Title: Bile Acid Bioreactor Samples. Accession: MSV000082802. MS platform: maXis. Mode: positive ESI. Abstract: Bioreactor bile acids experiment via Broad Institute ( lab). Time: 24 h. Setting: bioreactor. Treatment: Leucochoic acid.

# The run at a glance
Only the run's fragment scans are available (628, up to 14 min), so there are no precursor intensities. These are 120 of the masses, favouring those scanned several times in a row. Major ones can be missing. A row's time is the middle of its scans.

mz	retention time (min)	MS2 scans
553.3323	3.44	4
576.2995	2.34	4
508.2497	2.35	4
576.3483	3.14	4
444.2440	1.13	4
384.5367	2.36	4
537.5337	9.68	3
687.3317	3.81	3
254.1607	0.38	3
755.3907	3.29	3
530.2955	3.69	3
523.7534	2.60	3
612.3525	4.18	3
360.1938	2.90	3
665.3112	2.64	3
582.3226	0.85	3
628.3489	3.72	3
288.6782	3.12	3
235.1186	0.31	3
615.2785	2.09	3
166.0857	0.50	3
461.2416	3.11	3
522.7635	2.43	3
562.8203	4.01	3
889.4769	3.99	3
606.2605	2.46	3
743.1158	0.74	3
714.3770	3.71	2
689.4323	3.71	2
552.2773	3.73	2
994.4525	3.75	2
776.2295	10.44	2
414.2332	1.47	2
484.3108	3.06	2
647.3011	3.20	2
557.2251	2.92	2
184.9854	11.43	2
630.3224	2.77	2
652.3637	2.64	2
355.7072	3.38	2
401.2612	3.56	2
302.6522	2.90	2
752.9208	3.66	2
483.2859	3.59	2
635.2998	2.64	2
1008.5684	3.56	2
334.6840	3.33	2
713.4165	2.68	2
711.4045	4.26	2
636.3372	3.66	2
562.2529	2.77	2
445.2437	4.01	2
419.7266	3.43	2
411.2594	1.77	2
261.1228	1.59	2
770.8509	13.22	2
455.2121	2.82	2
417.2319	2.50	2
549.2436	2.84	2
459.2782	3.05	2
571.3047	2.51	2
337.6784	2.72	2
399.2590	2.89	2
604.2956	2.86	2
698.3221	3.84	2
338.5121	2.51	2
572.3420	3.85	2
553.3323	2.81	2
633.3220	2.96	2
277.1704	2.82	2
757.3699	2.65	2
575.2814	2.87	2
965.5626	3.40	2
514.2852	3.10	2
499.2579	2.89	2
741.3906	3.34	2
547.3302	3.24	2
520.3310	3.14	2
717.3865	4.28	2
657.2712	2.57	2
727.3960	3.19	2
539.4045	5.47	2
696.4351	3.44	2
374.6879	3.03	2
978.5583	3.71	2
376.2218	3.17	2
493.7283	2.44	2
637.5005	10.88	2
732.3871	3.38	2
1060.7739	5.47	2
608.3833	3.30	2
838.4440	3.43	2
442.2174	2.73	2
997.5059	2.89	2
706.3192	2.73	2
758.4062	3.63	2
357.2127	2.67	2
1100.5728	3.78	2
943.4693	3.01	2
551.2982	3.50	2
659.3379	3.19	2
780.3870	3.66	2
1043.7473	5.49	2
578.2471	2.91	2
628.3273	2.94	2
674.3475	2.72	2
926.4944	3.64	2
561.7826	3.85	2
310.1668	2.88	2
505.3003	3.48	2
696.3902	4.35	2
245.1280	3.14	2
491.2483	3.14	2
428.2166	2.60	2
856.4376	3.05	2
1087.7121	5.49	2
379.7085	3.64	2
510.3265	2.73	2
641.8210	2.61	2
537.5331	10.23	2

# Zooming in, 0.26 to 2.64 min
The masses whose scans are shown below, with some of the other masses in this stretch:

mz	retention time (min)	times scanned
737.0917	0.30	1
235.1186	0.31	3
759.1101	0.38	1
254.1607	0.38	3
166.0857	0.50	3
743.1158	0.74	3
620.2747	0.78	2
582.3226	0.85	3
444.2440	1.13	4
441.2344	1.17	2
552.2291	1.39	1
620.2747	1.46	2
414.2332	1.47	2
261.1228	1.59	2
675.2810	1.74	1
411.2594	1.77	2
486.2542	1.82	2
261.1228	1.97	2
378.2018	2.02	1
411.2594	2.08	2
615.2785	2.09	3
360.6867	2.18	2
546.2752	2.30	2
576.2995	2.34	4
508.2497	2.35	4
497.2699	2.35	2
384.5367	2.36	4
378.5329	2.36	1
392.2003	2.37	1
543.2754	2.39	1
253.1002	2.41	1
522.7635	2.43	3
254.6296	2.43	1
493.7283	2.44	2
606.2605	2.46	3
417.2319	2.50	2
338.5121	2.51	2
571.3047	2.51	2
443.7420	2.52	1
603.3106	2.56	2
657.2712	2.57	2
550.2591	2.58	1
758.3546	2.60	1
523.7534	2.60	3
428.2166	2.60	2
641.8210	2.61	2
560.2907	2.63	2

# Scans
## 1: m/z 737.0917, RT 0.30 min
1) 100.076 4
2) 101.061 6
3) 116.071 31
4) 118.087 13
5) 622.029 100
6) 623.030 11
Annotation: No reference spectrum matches. No confident formula. Low-mass fragments fit 118.087 C5H12NO2+, 116.071 C5H10NO2+, 101.061 C5H9O2+.

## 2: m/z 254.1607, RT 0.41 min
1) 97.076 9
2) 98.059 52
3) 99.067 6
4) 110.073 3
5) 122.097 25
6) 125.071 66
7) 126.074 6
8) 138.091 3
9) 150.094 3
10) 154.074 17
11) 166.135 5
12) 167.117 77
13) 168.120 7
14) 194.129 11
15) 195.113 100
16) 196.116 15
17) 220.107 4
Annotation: [M+H]+ of C11H19N5O2; a weak lead is Verpacamide A, NC(N)=NCCCC1NC(=O)C2CCCN2C1=O or something close to it. (p = 0.66). Class: Carboxylic acids and derivatives.
Fragment ions:
- 97.076 C5H9N2+ (C6H11N3O2 lost)
- 98.059 C5H8NO+ (C6H12N4O lost)
- 122.097 C8H12N+ (C3H8N4O2 lost)
- 125.071 C6H9N2O+ (C5H11N3O lost)
- 166.135 C9H16N3+ (C2H4N2O2 lost)
- 167.117 C9H15N2O+ (C2H5N3O lost)
- 194.129 C10H16N3O+ (CH4N2O lost)
- 195.113 C10H15N2O2+ (CH5N3 lost)

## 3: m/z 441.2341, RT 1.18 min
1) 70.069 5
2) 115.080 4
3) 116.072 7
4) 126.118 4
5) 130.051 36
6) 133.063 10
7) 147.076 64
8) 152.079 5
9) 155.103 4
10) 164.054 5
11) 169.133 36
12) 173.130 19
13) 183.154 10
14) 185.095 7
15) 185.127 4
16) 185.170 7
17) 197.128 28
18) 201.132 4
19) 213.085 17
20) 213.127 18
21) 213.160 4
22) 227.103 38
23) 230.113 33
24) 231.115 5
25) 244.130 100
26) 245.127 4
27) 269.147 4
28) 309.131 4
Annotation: C20H33N4O7+; most likely C20H32N4O7 as [M+H]+. No structure assigned. (p = 0.81).
Fragment ions:
- 116.072 C5H10NO2+
- 130.051 C5H8NO3+
- 147.076 C5H11N2O3+
- 169.133 C9H17N2O+
- 173.130 C13H17+
- 185.095 C13H13O+
- 185.127 C9H17N2O2+
- 197.128 C10H17N2O2+
- 201.132 C8H17N4O2+
- 213.127 C15H17O+
- 213.160 C11H21N2O2+
- 227.103 C10H15N2O4+
- 230.113 C9H16N3O4+
- 244.130 C10H18N3O4+ (C10H15NO3 lost)

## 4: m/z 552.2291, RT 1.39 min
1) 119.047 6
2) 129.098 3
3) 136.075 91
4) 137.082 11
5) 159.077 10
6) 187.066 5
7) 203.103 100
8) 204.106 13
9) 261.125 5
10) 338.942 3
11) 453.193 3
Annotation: [M+H]+ of C24H33N5O10; a weak lead is CC(NC(=O)C(N)CC(=O)O)C(=O)NC(Cc1ccc(O)cc1)C(=O)N1CCCC1C(=O)NC(CO)C(=O)O or something close to it. (p = 0.51). Class: Polypeptides.
Fragment ions:
- 136.075 C8H10NO+
- 159.077 C6H11N2O3+
- 203.103 C8H15N2O4+
Ranked candidates for C24H33N5O10 [M+H]+:
- CC(NC(=O)C(N)CC(=O)O)C(=O)NC(Cc1ccc(O)cc1)C(=O)N1CCCC1C(=O)NC(CO)C(=O)O 23%
- NCC(=O)NC(CCC(=O)O)C(=O)NC(Cc1ccc(O)cc1)C(=O)N1CCCC1C(=O)NC(CO)C(=O)O (in silico) 3%
- something else 74%

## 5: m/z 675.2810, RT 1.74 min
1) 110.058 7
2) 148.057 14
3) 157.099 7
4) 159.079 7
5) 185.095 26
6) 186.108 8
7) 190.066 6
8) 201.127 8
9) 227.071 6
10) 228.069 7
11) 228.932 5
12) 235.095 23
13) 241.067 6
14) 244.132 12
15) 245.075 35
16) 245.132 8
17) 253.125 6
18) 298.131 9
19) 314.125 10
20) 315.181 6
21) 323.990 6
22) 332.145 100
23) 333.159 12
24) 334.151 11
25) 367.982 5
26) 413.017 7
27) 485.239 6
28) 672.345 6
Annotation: Best ion formula, uncertain: C27H43N6O14+. This scan alone may not settle the call. (p = 0.71).
Fragment ions:
- 157.099 C12H13+
- 190.066 C14H8N+
- 201.127 C14H17O+
- 228.069 C6H14NO8+
- 244.132 C15H18NO2+
- 245.132 C19H17+
- 367.982 C8H6N3O14+
- 413.017 C8H9N6O14+

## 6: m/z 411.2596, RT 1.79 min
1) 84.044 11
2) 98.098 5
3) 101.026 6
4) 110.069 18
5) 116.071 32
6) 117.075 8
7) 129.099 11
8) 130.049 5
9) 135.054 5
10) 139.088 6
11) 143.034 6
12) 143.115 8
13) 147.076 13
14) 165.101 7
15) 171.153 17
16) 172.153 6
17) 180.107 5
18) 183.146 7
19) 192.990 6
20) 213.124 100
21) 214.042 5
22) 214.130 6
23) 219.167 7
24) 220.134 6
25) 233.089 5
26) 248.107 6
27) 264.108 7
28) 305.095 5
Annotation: [M+H]+ of C20H34N4O5; a weak lead is CC(C)C(N)C(=O)NC(C(=O)N1CCCC1C(=O)N1CCCC1C(=O)O)C(C)C or something close to it. This scan alone may not settle the call. (p = 0.64).
Fragment ions:
- 84.044 C4H6NO+
- 98.098 C6H12N+
- 116.071 C5H10NO2+
- 130.049 C5H8NO3+
- 135.054 C7H7N2O+
- 139.088 C7H11N2O+
- 147.076 C5H11N2O3+
- 165.101 C9H13N2O+
- 213.124 C10H17N2O3+ (C10H18N2O2 lost)
- 220.134 C13H18NO2+ (C7H17N3O3 lost)
- 233.089 C7H13N4O5+ (C13H22 lost)

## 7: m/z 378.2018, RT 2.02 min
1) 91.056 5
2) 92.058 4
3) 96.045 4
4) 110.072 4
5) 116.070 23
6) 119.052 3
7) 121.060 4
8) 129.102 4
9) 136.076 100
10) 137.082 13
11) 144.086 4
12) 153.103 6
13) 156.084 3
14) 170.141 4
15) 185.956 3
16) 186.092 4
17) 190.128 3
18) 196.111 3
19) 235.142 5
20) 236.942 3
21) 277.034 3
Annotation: Likely Tyr-Val-Pro, CC(C)C(NC(=O)C(N)Cc1ccc(O)cc1)C(=O)N1CCCC1C(=O)O or a close isomer (C19H27N3O5, [M+H]+). (p = 0.76). Class: Carboxylic acids and derivatives.
Fragment ions:
- 91.056 C7H7+
- 96.045 C5H6NO+
- 116.070 C5H10NO2+
- 121.060 C3H9N2O3+
- 129.102 C6H13N2O+
- 136.076 C8H10NO+
- 137.082 C5H13O4+
- 153.103 C8H13N2O+
- 235.142 C13H19N2O2+ (C6H9NO3 lost)

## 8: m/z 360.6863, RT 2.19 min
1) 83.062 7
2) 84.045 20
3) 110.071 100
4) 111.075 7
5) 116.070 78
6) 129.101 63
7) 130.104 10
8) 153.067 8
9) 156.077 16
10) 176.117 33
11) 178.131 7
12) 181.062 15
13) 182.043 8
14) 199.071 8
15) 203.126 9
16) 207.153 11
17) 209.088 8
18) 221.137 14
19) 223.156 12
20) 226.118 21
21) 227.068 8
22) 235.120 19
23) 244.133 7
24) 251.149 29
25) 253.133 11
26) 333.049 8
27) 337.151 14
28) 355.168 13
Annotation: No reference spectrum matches. No confident formula. Low-mass fragments fit 116.070 C5H10NO2+, 84.045 C4H6NO+, 83.062 C4H7N2+.

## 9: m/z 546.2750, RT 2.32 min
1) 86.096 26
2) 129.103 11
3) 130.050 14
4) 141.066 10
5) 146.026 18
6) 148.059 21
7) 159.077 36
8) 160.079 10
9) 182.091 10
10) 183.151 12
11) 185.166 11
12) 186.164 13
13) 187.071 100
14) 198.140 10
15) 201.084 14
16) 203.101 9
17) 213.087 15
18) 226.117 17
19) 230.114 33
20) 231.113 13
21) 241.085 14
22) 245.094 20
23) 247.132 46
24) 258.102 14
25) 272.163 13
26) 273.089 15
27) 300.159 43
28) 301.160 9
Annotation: C23H40N5O10+; most likely C23H39N5O10 as [M+H]+. No structure assigned. This scan alone may not settle the call. (p = 0.90).
Fragment ions:
- 86.096 C5H12N+
- 129.103 C6H13N2O+
- 130.050 C5H8NO3+
- 141.066 C6H9N2O2+
- 159.077 C6H11N2O3+
- 182.091 C8H12N3O2+
- 183.151 C10H19N2O+
- 185.166 C10H21N2O+
- 187.071 C7H11N2O4+
- 213.087 C9H13N2O4+
- 226.117 C10H16N3O3+
- 230.114 C9H16N3O4+
- 231.113 C13H15N2O2+
- 247.132 C15H19O3+
- 300.159 C18H22NO3+

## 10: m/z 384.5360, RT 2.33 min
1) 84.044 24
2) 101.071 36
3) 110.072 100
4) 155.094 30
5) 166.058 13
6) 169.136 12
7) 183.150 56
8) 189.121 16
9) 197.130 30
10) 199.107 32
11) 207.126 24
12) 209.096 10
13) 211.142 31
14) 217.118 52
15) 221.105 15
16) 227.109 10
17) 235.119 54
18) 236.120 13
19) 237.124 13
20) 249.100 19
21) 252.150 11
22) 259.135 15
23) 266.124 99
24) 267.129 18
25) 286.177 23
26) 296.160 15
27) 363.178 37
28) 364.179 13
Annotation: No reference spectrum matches. No confident formula. Low-mass fragments fit 101.071 C4H9N2O+.

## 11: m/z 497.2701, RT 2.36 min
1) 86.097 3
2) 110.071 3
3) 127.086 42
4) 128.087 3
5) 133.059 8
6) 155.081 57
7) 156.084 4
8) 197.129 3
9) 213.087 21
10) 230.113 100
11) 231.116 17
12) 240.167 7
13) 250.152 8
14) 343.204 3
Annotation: [M+H]+ of C22H36N6O7; a weak lead is CCC(C)C(NC(=O)C1CCCN1C(=O)CN)C(=O)N1CCCC1C(=O)NC(CC(N)=O)C(=O)O or something close to it. (p = 0.52). Class: Polypeptides.
Fragment ions:
- 127.086 C6H11N2O+
- 155.081 C7H11N2O2+
- 230.113 C9H16N3O4+
- 240.167 C7H22N5O4+
- 250.152 C8H20N5O4+

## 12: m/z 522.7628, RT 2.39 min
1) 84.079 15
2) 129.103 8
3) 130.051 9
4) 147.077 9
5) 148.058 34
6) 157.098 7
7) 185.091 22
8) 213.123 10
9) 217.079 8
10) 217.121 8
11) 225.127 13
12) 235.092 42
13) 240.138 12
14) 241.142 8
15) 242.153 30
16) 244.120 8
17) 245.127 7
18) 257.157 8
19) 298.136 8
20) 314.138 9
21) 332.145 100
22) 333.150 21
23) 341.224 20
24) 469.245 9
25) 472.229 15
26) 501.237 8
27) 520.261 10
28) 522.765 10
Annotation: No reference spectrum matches. No confident formula. Low-mass fragments fit 84.079 C5H10N+.

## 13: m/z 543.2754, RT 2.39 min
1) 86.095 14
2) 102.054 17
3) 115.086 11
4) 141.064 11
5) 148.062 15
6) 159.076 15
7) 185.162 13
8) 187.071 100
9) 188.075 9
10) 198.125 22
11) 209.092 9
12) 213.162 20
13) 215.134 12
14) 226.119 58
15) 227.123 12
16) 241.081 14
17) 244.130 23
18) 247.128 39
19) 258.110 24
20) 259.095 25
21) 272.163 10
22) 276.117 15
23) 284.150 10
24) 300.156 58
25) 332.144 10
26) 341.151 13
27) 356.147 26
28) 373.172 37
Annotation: C23H39N6O9+; most likely C23H38N6O9 as [M+H]+. No structure assigned. (p = 0.88).
Fragment ions:
- 86.095 C5H12N+
- 102.054 C4H8NO2+
- 115.086 C5H11N2O+
- 159.076 C6H11N2O3+
- 209.092 C10H13N2O3+
- 213.162 C16H21+
- 226.119 C10H16N3O3+

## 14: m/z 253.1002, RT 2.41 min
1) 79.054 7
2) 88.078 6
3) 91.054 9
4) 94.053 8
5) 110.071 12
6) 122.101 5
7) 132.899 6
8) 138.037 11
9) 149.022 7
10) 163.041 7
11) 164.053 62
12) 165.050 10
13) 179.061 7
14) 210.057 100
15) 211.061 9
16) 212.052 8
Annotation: C12H17N2O2S+; most likely C12H16N2O2S as [M+H]+. No structure assigned. (p = 0.72).
Fragment ions:
- 79.054 C6H7+ (C6H10N2O2S lost)
- 88.078 C4H10NO+ (C8H7NOS lost)
- 91.054 C7H7+ (C5H10N2O2S lost)
- 138.037 C7H8NS+ (C5H9NO2 lost)
- 164.053 C9H10NS+ (C3H7NO2 lost)
- 165.050 C8H9N2S+ (C4H8O2 lost)
- 210.057 C10H12NO2S+ (C2H5N lost)

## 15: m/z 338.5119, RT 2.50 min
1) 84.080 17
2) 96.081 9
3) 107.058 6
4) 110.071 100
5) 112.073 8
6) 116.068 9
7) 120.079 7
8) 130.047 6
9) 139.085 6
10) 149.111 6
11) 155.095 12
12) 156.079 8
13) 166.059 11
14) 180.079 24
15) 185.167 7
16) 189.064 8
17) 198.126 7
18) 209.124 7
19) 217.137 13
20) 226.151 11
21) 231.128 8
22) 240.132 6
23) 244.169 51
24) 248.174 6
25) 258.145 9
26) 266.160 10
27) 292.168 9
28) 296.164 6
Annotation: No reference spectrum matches. No confident formula. Low-mass fragments fit 96.081 C6H10N+, 84.080 C5H10N+.

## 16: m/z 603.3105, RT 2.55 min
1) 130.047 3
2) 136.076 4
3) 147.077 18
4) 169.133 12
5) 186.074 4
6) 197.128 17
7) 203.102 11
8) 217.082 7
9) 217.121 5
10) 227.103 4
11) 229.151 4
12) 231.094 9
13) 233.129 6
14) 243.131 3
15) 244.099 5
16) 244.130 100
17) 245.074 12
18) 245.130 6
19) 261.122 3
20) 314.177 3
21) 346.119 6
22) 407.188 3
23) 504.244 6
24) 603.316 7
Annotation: Likely CC(C)C(N)C(=O)N1CCCC1C(=O)NC(Cc1ccc(O)cc1)C(=O)N1CCCC1C(=O)NC(CCC(N)=O)C(=O)O or a close isomer (C29H42N6O8, [M+H]+). (p = 0.73). Class: Polypeptides.
Fragment ions:
- 147.077 C5H11N2O3+
- 169.133 C9H17N2O+
- 197.128 C10H17N2O2+
- 233.129 C13H17N2O2+
- 504.244 C24H34N5O7+ (C5H9NO lost)
- 603.316 precursor

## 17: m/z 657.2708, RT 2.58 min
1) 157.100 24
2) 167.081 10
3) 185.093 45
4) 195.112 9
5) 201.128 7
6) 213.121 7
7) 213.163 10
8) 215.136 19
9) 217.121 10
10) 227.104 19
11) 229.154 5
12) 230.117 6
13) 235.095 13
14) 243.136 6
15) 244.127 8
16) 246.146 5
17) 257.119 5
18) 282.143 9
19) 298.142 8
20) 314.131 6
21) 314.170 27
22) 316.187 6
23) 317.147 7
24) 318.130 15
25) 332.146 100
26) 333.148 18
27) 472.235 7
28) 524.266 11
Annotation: C27H41N6O13+; most likely C27H40N6O13 as [M+H]+. No structure assigned. This scan alone may not settle the call. (p = 0.89).
Fragment ions:
- 157.100 C12H13+
- 167.081 C8H11N2O2+
- 185.093 C8H13N2O3+
- 195.112 C10H15N2O2+
- 201.128 C14H17O+
- 213.163 C16H21+
- 229.154 C11H21N2O3+
- 230.117 C14H16NO2+
- 524.266 C24H38N5O8+ (C3H3NO5 lost)
Ranked candidates for C27H40N6O13 [M+H]+:
- CC(C)C(NC(=O)C(CC(=O)O)NC(=O)C1CCC(=O)N1)C(=O)N1CCCC1C(=O)NC(CO)C(=O)NC(CCC(=O)O)C(=O)O (in silico) 18%
- something else 82%

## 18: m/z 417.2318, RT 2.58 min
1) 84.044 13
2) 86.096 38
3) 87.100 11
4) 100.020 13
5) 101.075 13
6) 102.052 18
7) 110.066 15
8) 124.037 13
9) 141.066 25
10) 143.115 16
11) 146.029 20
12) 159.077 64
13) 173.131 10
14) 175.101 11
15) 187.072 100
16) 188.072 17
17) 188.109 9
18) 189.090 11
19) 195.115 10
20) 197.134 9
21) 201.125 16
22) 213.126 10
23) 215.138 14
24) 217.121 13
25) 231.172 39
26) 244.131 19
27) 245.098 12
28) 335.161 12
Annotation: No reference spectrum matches. No confident formula. Low-mass fragments fit 86.096 C5H12N+.

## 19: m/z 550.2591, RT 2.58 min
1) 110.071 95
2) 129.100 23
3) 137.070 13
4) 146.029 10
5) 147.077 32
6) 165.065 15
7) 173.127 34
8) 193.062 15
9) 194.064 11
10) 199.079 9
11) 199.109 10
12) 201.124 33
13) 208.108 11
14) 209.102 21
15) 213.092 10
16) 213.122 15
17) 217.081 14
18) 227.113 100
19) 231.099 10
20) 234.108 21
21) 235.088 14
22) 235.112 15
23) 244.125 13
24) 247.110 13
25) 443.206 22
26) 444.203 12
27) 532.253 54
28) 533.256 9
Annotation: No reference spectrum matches. No confident formula.

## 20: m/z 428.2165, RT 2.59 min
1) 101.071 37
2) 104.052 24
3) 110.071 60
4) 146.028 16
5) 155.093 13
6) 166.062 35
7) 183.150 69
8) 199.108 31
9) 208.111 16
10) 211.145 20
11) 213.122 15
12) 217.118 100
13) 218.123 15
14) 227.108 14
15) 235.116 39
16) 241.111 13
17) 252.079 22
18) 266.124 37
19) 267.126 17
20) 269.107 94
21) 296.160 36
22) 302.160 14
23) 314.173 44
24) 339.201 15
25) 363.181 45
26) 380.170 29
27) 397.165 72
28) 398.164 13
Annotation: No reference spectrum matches. Candidate ion formulas, none certain: C23H30N3O5+, score 0.18. Low-mass fragments fit 101.071 C4H9N2O+.

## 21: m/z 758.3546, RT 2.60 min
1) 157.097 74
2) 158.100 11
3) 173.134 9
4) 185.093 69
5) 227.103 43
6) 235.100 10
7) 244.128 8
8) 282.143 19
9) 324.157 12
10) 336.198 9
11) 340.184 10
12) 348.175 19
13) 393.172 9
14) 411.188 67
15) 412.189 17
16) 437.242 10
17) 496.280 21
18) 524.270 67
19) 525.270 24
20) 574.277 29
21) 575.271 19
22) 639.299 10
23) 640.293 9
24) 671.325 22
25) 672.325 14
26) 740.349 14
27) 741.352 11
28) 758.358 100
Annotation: Best ion formula, uncertain: C32H52N7O14+. (p = 0.68).
Fragment ions:
- 157.097 C7H13N2O2+
- 173.134 C13H17+
- 185.093 C8H13N2O3+
- 235.100 C14H11N4+
- 639.299 C28H43N6O11+ (C4H9NO3 lost)
- 671.325 C29H47N6O12+ (C3H5NO2 lost)
- 672.325 C28H46N7O12+ (C4H6O2 lost)
- 740.349 C32H50N7O13+ (H2O lost)
- 758.358 precursor

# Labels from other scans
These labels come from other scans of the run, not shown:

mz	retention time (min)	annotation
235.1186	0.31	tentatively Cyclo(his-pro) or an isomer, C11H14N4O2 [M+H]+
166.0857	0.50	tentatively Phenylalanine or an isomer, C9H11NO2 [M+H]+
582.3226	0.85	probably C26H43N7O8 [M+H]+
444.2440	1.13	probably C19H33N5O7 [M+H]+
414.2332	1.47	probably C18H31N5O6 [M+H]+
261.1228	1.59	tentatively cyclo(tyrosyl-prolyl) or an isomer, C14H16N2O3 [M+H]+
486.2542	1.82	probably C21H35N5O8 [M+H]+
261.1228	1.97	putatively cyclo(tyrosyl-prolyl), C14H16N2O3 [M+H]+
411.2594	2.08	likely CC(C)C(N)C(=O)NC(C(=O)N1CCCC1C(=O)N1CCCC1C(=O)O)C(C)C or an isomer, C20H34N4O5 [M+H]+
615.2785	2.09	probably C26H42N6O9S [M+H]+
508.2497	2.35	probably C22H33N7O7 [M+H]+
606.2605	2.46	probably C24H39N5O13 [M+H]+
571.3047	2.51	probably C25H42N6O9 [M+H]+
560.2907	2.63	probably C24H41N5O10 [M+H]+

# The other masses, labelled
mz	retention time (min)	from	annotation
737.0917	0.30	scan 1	unknown
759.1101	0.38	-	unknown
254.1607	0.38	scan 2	tentatively Verpacamide A or an isomer, C11H19N5O2 [M+H]+
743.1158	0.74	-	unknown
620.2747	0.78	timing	probably [M+K]+ of the molecule that gives 582.3226 (C26H43N7O8)
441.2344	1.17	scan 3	probably C20H32N4O7 [M+H]+
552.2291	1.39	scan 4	tentatively CC(NC(=O)C(N)CC(=O)O)C(=O)NC(Cc1ccc(O)cc1)C(=O)N1CCCC1C(=O)NC(CO)C(=O)O or an isomer, C24H33N5O10 [M+H]+
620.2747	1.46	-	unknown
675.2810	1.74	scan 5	tentatively C27H43N6O14+
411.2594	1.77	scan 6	tentatively CC(C)C(N)C(=O)NC(C(=O)N1CCCC1C(=O)N1CCCC1C(=O)O)C(C)C or an isomer, C20H34N4O5 [M+H]+
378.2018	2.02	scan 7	likely Tyr-Val-Pro or an isomer, C19H27N3O5 [M+H]+
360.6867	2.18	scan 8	unknown
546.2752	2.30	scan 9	probably C23H39N5O10 [M+H]+
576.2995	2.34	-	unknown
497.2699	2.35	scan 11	tentatively CCC(C)C(NC(=O)C1CCCN1C(=O)CN)C(=O)N1CCCC1C(=O)NC(CC(N)=O)C(=O)O or an isomer, C22H36N6O7 [M+H]+
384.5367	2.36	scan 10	unknown
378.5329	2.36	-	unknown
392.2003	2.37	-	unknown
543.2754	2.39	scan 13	probably C23H38N6O9 [M+H]+
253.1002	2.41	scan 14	probably C12H16N2O2S [M+H]+
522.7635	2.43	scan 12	unknown
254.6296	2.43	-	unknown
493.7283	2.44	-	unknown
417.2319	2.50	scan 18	unknown
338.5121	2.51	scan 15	unknown
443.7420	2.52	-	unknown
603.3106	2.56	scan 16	likely CC(C)C(N)C(=O)N1CCCC1C(=O)NC(Cc1ccc(O)cc1)C(=O)N1CCCC1C(=O)NC(CCC(N)=O)C(=O)O or an isomer, C29H42N6O8 [M+H]+
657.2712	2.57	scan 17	probably C27H40N6O13 [M+H]+
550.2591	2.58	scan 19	unknown
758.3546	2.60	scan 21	tentatively C32H52N7O14+
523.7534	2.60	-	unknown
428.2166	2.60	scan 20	unknown
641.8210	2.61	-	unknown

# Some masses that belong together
- At 0.85 min, 2 masses probably come from one molecule, C26H43N7O8: 582.3226 [M+H]+ and 620.2747 [M+K]+.